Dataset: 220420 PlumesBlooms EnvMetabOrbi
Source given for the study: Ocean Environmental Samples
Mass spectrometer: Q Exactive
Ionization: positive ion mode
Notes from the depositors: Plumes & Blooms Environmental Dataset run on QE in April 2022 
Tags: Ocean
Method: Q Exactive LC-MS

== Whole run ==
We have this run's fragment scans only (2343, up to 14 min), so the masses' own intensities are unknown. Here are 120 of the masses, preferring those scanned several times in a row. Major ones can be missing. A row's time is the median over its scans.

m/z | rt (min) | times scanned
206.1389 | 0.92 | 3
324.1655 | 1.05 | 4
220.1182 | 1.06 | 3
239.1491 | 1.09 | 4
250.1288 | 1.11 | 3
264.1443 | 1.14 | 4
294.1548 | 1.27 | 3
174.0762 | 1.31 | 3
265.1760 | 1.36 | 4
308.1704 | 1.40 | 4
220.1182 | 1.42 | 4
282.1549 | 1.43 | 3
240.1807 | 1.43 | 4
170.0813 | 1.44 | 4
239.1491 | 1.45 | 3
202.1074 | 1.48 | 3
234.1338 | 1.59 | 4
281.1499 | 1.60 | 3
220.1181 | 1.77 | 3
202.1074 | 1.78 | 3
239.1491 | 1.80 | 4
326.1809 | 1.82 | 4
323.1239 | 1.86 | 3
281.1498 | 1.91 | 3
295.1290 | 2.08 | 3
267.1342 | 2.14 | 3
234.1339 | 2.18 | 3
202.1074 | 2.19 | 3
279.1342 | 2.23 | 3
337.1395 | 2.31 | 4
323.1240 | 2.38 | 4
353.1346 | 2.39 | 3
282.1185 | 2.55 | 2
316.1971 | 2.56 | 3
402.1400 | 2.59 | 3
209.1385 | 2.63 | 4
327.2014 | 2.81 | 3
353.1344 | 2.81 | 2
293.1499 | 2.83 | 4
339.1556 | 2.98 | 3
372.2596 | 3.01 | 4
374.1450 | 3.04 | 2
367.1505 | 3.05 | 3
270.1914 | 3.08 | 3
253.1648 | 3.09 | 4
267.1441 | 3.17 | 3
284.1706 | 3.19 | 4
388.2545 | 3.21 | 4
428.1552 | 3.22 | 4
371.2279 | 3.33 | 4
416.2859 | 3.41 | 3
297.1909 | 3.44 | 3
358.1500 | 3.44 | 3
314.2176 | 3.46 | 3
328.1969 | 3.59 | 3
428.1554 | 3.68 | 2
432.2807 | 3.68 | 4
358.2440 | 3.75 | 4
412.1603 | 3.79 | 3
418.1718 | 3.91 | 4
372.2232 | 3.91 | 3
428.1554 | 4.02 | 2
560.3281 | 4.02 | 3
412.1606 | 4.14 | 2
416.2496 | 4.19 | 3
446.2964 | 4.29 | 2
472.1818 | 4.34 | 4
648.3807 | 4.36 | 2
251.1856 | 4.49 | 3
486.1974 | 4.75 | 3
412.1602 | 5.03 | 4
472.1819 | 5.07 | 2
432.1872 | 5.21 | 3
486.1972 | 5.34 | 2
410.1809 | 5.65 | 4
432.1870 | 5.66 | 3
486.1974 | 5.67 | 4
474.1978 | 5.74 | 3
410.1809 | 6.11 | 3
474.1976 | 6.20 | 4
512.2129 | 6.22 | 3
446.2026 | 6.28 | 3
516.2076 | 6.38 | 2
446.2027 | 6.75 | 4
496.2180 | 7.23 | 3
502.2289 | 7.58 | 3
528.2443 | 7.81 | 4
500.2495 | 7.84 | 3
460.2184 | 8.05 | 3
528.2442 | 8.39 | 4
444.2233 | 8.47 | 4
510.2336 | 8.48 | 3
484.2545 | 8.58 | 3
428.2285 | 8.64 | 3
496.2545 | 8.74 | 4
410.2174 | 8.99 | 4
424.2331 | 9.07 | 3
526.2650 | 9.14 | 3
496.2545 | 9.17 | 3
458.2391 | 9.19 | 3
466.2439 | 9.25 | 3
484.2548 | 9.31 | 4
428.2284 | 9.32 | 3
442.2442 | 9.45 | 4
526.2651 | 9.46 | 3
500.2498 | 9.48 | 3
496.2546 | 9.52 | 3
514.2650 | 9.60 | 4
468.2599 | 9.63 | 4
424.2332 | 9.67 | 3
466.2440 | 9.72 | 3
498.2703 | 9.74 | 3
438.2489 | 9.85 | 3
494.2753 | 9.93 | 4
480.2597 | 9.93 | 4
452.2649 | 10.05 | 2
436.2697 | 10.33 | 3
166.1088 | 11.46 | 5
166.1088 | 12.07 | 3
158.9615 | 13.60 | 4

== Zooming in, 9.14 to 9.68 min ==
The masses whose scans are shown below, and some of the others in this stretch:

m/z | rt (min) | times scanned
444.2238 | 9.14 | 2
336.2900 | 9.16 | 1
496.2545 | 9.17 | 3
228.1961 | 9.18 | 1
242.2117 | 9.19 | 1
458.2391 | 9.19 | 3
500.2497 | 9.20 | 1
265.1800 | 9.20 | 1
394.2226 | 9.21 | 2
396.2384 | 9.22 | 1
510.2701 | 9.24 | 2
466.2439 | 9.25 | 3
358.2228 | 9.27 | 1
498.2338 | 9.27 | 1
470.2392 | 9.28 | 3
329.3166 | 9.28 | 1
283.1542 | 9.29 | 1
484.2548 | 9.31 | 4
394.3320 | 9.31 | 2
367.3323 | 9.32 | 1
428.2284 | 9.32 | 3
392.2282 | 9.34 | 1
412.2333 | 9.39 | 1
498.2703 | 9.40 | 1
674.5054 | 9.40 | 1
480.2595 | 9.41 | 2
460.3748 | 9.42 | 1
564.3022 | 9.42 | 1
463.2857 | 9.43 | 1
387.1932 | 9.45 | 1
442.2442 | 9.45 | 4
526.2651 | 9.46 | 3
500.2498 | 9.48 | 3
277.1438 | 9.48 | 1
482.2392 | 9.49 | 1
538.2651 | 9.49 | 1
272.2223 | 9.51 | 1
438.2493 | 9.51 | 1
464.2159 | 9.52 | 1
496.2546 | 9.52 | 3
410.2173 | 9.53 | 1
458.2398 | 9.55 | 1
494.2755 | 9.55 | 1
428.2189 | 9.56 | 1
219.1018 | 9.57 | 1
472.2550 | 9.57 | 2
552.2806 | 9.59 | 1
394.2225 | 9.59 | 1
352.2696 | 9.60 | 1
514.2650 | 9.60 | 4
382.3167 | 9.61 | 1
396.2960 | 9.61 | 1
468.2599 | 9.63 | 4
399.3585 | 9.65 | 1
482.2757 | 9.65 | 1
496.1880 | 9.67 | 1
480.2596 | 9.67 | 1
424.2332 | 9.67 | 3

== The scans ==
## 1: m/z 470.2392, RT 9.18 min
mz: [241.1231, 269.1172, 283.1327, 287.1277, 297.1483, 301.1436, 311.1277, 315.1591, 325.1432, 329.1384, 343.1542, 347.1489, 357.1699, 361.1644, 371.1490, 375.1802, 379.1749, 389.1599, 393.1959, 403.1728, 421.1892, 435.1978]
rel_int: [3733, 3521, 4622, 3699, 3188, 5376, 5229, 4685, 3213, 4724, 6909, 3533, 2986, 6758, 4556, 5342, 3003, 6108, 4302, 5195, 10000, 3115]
Ion C23H36NO9+, likely [M+NH4]+ of C23H32O9; structure open.

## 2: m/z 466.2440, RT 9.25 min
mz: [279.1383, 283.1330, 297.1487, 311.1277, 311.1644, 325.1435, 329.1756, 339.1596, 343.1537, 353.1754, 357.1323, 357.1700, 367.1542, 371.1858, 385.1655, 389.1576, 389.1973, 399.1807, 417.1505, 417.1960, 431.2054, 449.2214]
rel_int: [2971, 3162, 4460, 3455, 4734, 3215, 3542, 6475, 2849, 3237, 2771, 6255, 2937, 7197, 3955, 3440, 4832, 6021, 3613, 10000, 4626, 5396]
Ion C24H36NO8+, likely [M+NH4]+ of C24H32O8; structure open.

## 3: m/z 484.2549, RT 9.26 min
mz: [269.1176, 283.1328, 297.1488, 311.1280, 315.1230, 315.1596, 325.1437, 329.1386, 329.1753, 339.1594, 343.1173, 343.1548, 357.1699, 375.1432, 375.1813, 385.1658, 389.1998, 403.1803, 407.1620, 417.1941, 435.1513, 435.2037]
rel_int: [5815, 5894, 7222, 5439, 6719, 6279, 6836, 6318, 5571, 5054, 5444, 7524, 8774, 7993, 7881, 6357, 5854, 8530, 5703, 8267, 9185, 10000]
Best ion formula, uncertain: C24H38NO9+. Another ion of the same compound would help confirm this. Much of the strong signal is not assigned to this ion.

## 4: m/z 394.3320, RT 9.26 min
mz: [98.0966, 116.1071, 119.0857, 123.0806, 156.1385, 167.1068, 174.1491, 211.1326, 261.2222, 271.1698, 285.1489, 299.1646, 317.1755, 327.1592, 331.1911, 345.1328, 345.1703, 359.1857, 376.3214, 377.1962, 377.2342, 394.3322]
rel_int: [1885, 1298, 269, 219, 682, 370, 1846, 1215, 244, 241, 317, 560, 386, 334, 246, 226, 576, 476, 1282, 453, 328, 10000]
Best ion formula, uncertain: C24H44NO3+.
Peak formulas, by exact mass:
  394.3322 = C24H44NO3+ precursor
  376.3214 = C24H42NO2+ (H2O lost)
  261.2222 = C18H29O+ (C6H15NO2 lost)
  211.1326 = C12H19O3+ (C12H25N lost)
  174.1491 = C9H20NO2+
  167.1068 = C10H15O2+
  156.1385 = C9H18NO+
  123.0806 = C8H11O+
  119.0857 = C9H11+
  116.1071 = C6H14NO+
  98.0966 = C6H12N+

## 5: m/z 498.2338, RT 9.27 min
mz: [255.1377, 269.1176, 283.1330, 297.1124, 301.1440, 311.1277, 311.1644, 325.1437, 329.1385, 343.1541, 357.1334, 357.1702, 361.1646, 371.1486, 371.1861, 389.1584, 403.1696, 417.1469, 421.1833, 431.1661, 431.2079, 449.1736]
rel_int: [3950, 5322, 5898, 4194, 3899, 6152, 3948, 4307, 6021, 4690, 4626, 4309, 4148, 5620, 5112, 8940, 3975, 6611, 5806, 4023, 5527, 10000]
Best ion formula, uncertain: C24H36NO10+.

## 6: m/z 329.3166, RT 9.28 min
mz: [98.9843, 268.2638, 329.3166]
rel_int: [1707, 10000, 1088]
Tentatively N,N-dimethyl-3-(tetradecanoylamino)propan-1-amine oxide, CCCCCCCCCCCCCC(=O)NCCC[N+](C)(C)[O-] or a related isomer (C19H40N2O2, [M+H]+). Class: Fatty Acyls.
Peak formulas, by exact mass:
  329.3166 = C19H41N2O2+ precursor
  268.2638 = C17H34NO+ (C2H7NO lost)

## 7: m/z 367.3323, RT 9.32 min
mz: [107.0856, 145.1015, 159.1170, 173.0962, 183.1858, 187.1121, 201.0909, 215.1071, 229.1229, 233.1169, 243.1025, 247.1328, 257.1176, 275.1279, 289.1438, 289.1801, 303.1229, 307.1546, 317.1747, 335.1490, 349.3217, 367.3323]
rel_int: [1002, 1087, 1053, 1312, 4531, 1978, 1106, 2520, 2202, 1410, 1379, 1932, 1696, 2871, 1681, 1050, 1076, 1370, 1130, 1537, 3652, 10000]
Composition C22H43N2O2+; not identified further. This scan alone may not settle the call.

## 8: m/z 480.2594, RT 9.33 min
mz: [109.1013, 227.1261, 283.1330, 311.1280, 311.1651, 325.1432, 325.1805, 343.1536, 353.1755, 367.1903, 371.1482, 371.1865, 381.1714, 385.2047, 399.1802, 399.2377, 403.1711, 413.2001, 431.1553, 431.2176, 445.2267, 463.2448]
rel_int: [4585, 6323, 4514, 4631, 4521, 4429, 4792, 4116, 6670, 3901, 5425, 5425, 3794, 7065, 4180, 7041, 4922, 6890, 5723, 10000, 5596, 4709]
Composition C25H38NO8+; not identified further. This scan alone may not settle the call.

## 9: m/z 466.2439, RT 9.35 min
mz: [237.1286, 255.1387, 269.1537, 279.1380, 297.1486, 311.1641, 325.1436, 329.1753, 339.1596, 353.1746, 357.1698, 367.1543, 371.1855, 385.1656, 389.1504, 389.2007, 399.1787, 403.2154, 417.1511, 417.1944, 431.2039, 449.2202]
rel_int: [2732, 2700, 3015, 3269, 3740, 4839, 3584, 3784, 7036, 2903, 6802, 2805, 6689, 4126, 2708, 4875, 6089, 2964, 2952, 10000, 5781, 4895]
Composition C24H36NO8+; not identified further. This scan alone may not settle the call.

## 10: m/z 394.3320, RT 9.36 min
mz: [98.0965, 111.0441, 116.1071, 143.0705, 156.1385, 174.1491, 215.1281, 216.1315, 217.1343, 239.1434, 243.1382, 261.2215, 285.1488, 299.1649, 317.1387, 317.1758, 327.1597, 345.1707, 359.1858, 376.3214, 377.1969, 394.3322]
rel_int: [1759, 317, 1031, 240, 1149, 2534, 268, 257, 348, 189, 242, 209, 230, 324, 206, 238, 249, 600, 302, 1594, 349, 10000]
Best ion formula, uncertain: C24H44NO3+.
Peak formulas, by exact mass:
  394.3322 = C24H44NO3+ precursor
  376.3214 = C24H42NO2+ (H2O lost)
  261.2215 = C18H29O+ (C6H15NO2 lost)
  174.1491 = C9H20NO2+
  156.1385 = C9H18NO+
  143.0705 = C7H11O3+
  116.1071 = C6H14NO+
  111.0441 = C6H7O2+
  98.0965 = C6H12N+

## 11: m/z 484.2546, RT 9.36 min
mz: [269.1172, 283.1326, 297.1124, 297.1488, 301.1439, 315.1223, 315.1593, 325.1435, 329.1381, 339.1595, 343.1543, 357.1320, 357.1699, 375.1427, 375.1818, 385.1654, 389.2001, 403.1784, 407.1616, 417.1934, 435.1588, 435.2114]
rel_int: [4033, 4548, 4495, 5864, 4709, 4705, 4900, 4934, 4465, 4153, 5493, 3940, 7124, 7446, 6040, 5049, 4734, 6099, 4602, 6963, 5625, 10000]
Composition C24H38NO9+; not identified further. Much of the strong signal is not assigned to this ion.

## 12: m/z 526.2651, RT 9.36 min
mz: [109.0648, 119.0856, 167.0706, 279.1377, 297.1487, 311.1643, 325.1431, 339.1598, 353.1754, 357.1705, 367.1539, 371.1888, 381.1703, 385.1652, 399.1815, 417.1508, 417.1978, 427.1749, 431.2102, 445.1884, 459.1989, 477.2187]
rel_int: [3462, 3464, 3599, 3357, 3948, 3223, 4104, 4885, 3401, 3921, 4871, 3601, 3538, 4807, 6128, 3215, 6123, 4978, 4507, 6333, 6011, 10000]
Ion C26H40NO10+, likely [M+NH4]+ of C26H36O10; structure open.

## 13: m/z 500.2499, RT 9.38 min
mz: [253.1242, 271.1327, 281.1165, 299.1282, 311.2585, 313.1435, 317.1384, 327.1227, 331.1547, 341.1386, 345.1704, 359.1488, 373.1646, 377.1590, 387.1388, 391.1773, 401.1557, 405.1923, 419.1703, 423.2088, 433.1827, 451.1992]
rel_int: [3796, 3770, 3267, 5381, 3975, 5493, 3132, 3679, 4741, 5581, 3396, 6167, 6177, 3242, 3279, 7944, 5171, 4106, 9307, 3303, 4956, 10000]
Ion C24H38NO10+, likely [M+NH4]+ of C24H34O10; structure open.

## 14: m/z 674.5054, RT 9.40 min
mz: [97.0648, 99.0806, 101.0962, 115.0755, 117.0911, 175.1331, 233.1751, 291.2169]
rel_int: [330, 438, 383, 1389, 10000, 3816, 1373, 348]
[M+NH4]+ of C33H68O12, probably PPG (11), CC(O)COC(C)COC(C)COC(C)COC(C)COC(C)COC(C)COC(C)COC(C)COC(C)COC(C)CO.
Chance of each structure for C33H68O12 [M+NH4]+:
  PPG (11), CC(O)COC(C)COC(C)COC(C)COC(C)COC(C)COC(C)COC(C)COC(C)COC(C)COC(C)CO 0.71
  other 0.29
Peak formulas, by exact mass:
  233.1751 = C12H25O4+
  175.1331 = C9H19O3+
  117.0911 = C6H13O2+
  115.0755 = C6H11O2+
  99.0806 = C6H11O+

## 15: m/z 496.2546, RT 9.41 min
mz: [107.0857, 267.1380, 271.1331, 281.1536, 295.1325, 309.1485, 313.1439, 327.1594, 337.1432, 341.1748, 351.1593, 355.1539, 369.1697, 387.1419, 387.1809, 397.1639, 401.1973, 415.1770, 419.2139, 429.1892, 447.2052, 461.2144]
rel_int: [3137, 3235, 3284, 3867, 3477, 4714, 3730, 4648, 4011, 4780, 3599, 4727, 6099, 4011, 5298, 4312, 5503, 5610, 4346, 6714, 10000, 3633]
Ion C25H38NO9+, likely [M+NH4]+ of C25H34O9; structure open.

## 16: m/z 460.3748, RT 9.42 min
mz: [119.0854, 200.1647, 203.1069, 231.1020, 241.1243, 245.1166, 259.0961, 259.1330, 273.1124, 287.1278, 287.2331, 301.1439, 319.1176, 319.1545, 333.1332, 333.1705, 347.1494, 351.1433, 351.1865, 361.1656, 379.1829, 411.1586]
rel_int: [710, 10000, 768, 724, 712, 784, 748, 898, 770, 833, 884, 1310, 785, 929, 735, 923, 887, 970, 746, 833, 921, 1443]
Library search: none. No confident formula. Fragments with one fitting formula: 119.0854 C9H11+.

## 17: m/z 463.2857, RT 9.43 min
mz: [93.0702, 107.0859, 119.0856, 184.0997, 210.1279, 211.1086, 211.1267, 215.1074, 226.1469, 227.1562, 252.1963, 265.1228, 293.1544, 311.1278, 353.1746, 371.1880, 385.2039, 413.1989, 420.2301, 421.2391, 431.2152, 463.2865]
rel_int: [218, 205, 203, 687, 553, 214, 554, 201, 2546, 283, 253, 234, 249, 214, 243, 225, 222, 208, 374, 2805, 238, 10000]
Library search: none. No confident formula. Mass differences fit C3H6 to 421.2391. Fragments with one fitting formula: 119.0856 C9H11+, 107.0859 C8H11+, 93.0702 C7H9+.

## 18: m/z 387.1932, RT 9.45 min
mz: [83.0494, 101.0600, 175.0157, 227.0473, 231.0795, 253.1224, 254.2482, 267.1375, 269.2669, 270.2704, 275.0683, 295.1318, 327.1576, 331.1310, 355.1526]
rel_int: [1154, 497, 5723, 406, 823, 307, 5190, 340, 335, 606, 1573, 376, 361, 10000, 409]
Ion C21H27N2O5+, likely [M+H]+ of C21H26N2O5; structure open.

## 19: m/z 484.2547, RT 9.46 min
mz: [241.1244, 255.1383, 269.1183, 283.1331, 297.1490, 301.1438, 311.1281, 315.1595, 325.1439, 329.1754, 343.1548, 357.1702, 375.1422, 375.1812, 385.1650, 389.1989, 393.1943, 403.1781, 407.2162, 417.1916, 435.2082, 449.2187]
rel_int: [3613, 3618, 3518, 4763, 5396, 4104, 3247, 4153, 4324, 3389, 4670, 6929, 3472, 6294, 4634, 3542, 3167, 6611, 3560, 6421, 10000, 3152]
Best ion formula, uncertain: C24H38NO9+. This scan alone may not settle the call.

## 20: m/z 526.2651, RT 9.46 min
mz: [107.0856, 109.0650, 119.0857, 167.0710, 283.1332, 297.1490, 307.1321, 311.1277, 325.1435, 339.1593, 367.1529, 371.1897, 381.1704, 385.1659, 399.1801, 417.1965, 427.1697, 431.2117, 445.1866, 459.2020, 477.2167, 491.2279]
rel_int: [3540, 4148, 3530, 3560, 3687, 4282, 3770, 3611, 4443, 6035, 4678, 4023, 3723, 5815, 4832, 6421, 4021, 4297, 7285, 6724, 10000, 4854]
Ion C26H40NO10+, likely [M+NH4]+ of C26H36O10; structure open. This scan alone may not settle the call.
Peak formulas, by exact mass:
  491.2279 = C26H35O9+ (H2O + NH3 lost)
  459.2020 = C25H31O8+
  445.1866 = C24H29O8+
  399.1801 = C23H27O6+
  381.1704 = C23H25O5+
  283.1332 = C18H19O3+
  167.0710 = C9H11O3+
  119.0857 = C9H11+
  109.0650 = C7H9O+
  107.0856 = C8H11+

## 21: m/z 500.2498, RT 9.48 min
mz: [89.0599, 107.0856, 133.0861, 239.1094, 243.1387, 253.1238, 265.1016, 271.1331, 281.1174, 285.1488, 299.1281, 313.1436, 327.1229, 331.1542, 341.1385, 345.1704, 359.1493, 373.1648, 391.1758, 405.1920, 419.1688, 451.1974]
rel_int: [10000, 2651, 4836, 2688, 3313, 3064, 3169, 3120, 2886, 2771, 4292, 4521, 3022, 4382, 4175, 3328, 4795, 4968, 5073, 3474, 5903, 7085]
Ion C24H38NO10+, likely [M+NH4]+ of C24H34O10; structure open. This scan alone may not settle the call.
Peak formulas, by exact mass:
  451.1974 = C23H31O9+
  405.1920 = C22H29O7+
  391.1758 = C21H27O7+
  373.1648 = C21H25O6+
  271.1331 = C17H19O3+
  265.1016 = C21H13+
  243.1387 = C16H19O2+
  133.0861 = C6H13O3+
  107.0856 = C8H11+
  89.0599 = C4H9O2+

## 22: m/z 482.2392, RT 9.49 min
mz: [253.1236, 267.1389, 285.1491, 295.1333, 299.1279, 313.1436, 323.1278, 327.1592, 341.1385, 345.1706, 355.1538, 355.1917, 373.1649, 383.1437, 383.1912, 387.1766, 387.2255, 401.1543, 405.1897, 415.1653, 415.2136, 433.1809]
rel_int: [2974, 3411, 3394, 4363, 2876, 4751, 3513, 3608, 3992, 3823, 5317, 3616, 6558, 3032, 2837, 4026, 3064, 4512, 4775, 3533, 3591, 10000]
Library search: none. No confident formula.

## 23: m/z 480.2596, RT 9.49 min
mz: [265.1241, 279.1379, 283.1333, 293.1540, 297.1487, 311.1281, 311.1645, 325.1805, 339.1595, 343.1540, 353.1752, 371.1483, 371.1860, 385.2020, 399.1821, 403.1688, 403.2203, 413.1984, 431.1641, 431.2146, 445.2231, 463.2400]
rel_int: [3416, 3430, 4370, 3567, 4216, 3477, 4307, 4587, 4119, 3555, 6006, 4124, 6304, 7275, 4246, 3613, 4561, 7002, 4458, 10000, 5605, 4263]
Composition C25H38NO8+; not identified further.

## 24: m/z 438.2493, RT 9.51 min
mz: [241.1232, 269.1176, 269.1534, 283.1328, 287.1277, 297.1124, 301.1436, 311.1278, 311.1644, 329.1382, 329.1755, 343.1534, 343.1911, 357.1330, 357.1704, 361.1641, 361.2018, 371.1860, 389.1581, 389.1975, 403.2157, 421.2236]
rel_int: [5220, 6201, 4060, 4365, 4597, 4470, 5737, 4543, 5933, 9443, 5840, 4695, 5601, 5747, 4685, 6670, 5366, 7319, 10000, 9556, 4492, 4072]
Ion C23H36NO7+, likely [M+NH4]+ of C23H32O7; structure open.

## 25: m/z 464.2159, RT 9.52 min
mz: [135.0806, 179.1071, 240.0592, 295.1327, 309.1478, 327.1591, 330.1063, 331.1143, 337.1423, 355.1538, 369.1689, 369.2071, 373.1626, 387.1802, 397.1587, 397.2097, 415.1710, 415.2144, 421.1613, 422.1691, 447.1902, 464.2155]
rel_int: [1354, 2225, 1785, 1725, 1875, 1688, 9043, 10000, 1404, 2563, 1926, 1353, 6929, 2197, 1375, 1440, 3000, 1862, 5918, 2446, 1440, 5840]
Best ion formula, uncertain: C24H29F3N3O3+.
Peak formulas, by exact mass:
  464.2155 = C24H29F3N3O3+ precursor
  447.1902 = C24H26F3N2O3+ (NH3 lost)
  422.1691 = C21H23F3N3O3+ (C3H6 lost)
  421.1613 = C21H22F3N3O3+•
  387.1802 = C23H24F3NO+•
  373.1626 = C22H23F2O3+ (C2H6FN3 lost)
  369.1689 = C20H24F3O3+ (C4H5N3 lost)
  355.1538 = C22H20F3N+•
  337.1423 = C19H20F3O2+ (C5H9N3O lost)
  331.1143 = C19H17F2O3+ (C5H12FN3 lost)
  327.1591 = C18H21N3O3+•
  295.1327 = C19H19O3+ (C5H10F3N3 lost)
  135.0806 = C9H11O+

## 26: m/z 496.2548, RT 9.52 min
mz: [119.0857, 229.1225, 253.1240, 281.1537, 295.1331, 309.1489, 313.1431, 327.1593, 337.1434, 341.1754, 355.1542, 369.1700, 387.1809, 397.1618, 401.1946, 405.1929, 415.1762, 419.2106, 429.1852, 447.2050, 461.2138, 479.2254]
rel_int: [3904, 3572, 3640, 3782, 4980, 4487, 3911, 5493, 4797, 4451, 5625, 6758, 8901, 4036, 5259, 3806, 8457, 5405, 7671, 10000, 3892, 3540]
Composition C25H38NO9+; not identified further.

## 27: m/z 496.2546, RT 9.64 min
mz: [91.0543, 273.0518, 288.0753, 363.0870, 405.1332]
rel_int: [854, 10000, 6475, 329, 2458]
Composition C25H38NO9+; not identified further. This scan alone may not settle the call. Much of the strong signal is not assigned to this ion.

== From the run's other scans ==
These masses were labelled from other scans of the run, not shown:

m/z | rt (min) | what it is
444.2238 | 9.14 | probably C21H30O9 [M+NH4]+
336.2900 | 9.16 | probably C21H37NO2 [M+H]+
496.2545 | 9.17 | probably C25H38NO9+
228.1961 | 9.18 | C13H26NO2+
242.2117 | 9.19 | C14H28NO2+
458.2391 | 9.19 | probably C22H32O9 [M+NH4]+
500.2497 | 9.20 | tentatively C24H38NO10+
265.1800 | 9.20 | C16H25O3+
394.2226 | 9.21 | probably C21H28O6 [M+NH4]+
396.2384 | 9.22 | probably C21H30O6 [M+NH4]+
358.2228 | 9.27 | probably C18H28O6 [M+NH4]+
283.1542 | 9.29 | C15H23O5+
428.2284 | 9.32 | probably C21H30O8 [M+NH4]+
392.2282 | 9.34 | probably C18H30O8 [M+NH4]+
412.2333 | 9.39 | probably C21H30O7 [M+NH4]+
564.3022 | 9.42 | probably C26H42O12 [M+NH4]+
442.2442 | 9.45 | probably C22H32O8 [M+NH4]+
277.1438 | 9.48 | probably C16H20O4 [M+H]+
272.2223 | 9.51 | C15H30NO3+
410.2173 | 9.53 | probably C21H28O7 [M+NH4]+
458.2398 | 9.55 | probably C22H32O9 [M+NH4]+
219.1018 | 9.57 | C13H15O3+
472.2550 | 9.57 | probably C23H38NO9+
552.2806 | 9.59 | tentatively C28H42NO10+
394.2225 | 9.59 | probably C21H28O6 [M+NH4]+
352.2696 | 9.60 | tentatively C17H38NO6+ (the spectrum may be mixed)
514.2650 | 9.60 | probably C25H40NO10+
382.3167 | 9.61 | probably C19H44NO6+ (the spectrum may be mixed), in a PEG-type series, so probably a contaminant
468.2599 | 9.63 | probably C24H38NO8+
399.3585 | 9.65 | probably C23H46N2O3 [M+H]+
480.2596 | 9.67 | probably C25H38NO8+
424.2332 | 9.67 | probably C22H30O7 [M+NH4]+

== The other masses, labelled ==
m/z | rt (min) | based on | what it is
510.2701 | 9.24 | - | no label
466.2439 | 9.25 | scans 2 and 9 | probably C24H32O8 [M+NH4]+
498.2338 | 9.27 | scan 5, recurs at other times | tentatively C24H36NO10+ (perhaps background, or a peak's tail)
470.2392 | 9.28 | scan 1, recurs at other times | probably C23H32O9 [M+NH4]+ (perhaps background, or a peak's tail)
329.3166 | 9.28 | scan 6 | tentatively N,N-dimethyl-3-(tetradecanoylamino)propan-1-amine oxide or an isomer, C19H40N2O2 [M+H]+, usually a lab contaminant
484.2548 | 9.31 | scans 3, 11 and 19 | tentatively C24H38NO9+ (the spectrum may be mixed)
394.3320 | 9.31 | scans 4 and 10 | tentatively C24H44NO3+
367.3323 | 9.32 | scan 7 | probably C22H43N2O2+
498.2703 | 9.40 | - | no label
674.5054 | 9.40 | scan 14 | likely PPG (11), C33H68O12 [M+NH4]+, usually a lab contaminant
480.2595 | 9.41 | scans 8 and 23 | probably C25H38NO8+
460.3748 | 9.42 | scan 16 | no label
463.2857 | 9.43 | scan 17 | no label
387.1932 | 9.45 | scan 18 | probably C21H26N2O5 [M+H]+
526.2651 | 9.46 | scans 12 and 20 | probably C26H36O10 [M+NH4]+
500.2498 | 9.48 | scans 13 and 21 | probably C24H34O10 [M+NH4]+
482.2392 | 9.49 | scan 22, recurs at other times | no label (perhaps background, or a peak's tail)
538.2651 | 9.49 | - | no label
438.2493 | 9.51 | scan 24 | probably C23H32O7 [M+NH4]+
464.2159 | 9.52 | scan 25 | tentatively C24H29F3N3O3+
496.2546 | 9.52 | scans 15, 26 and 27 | probably C25H34O9 [M+NH4]+
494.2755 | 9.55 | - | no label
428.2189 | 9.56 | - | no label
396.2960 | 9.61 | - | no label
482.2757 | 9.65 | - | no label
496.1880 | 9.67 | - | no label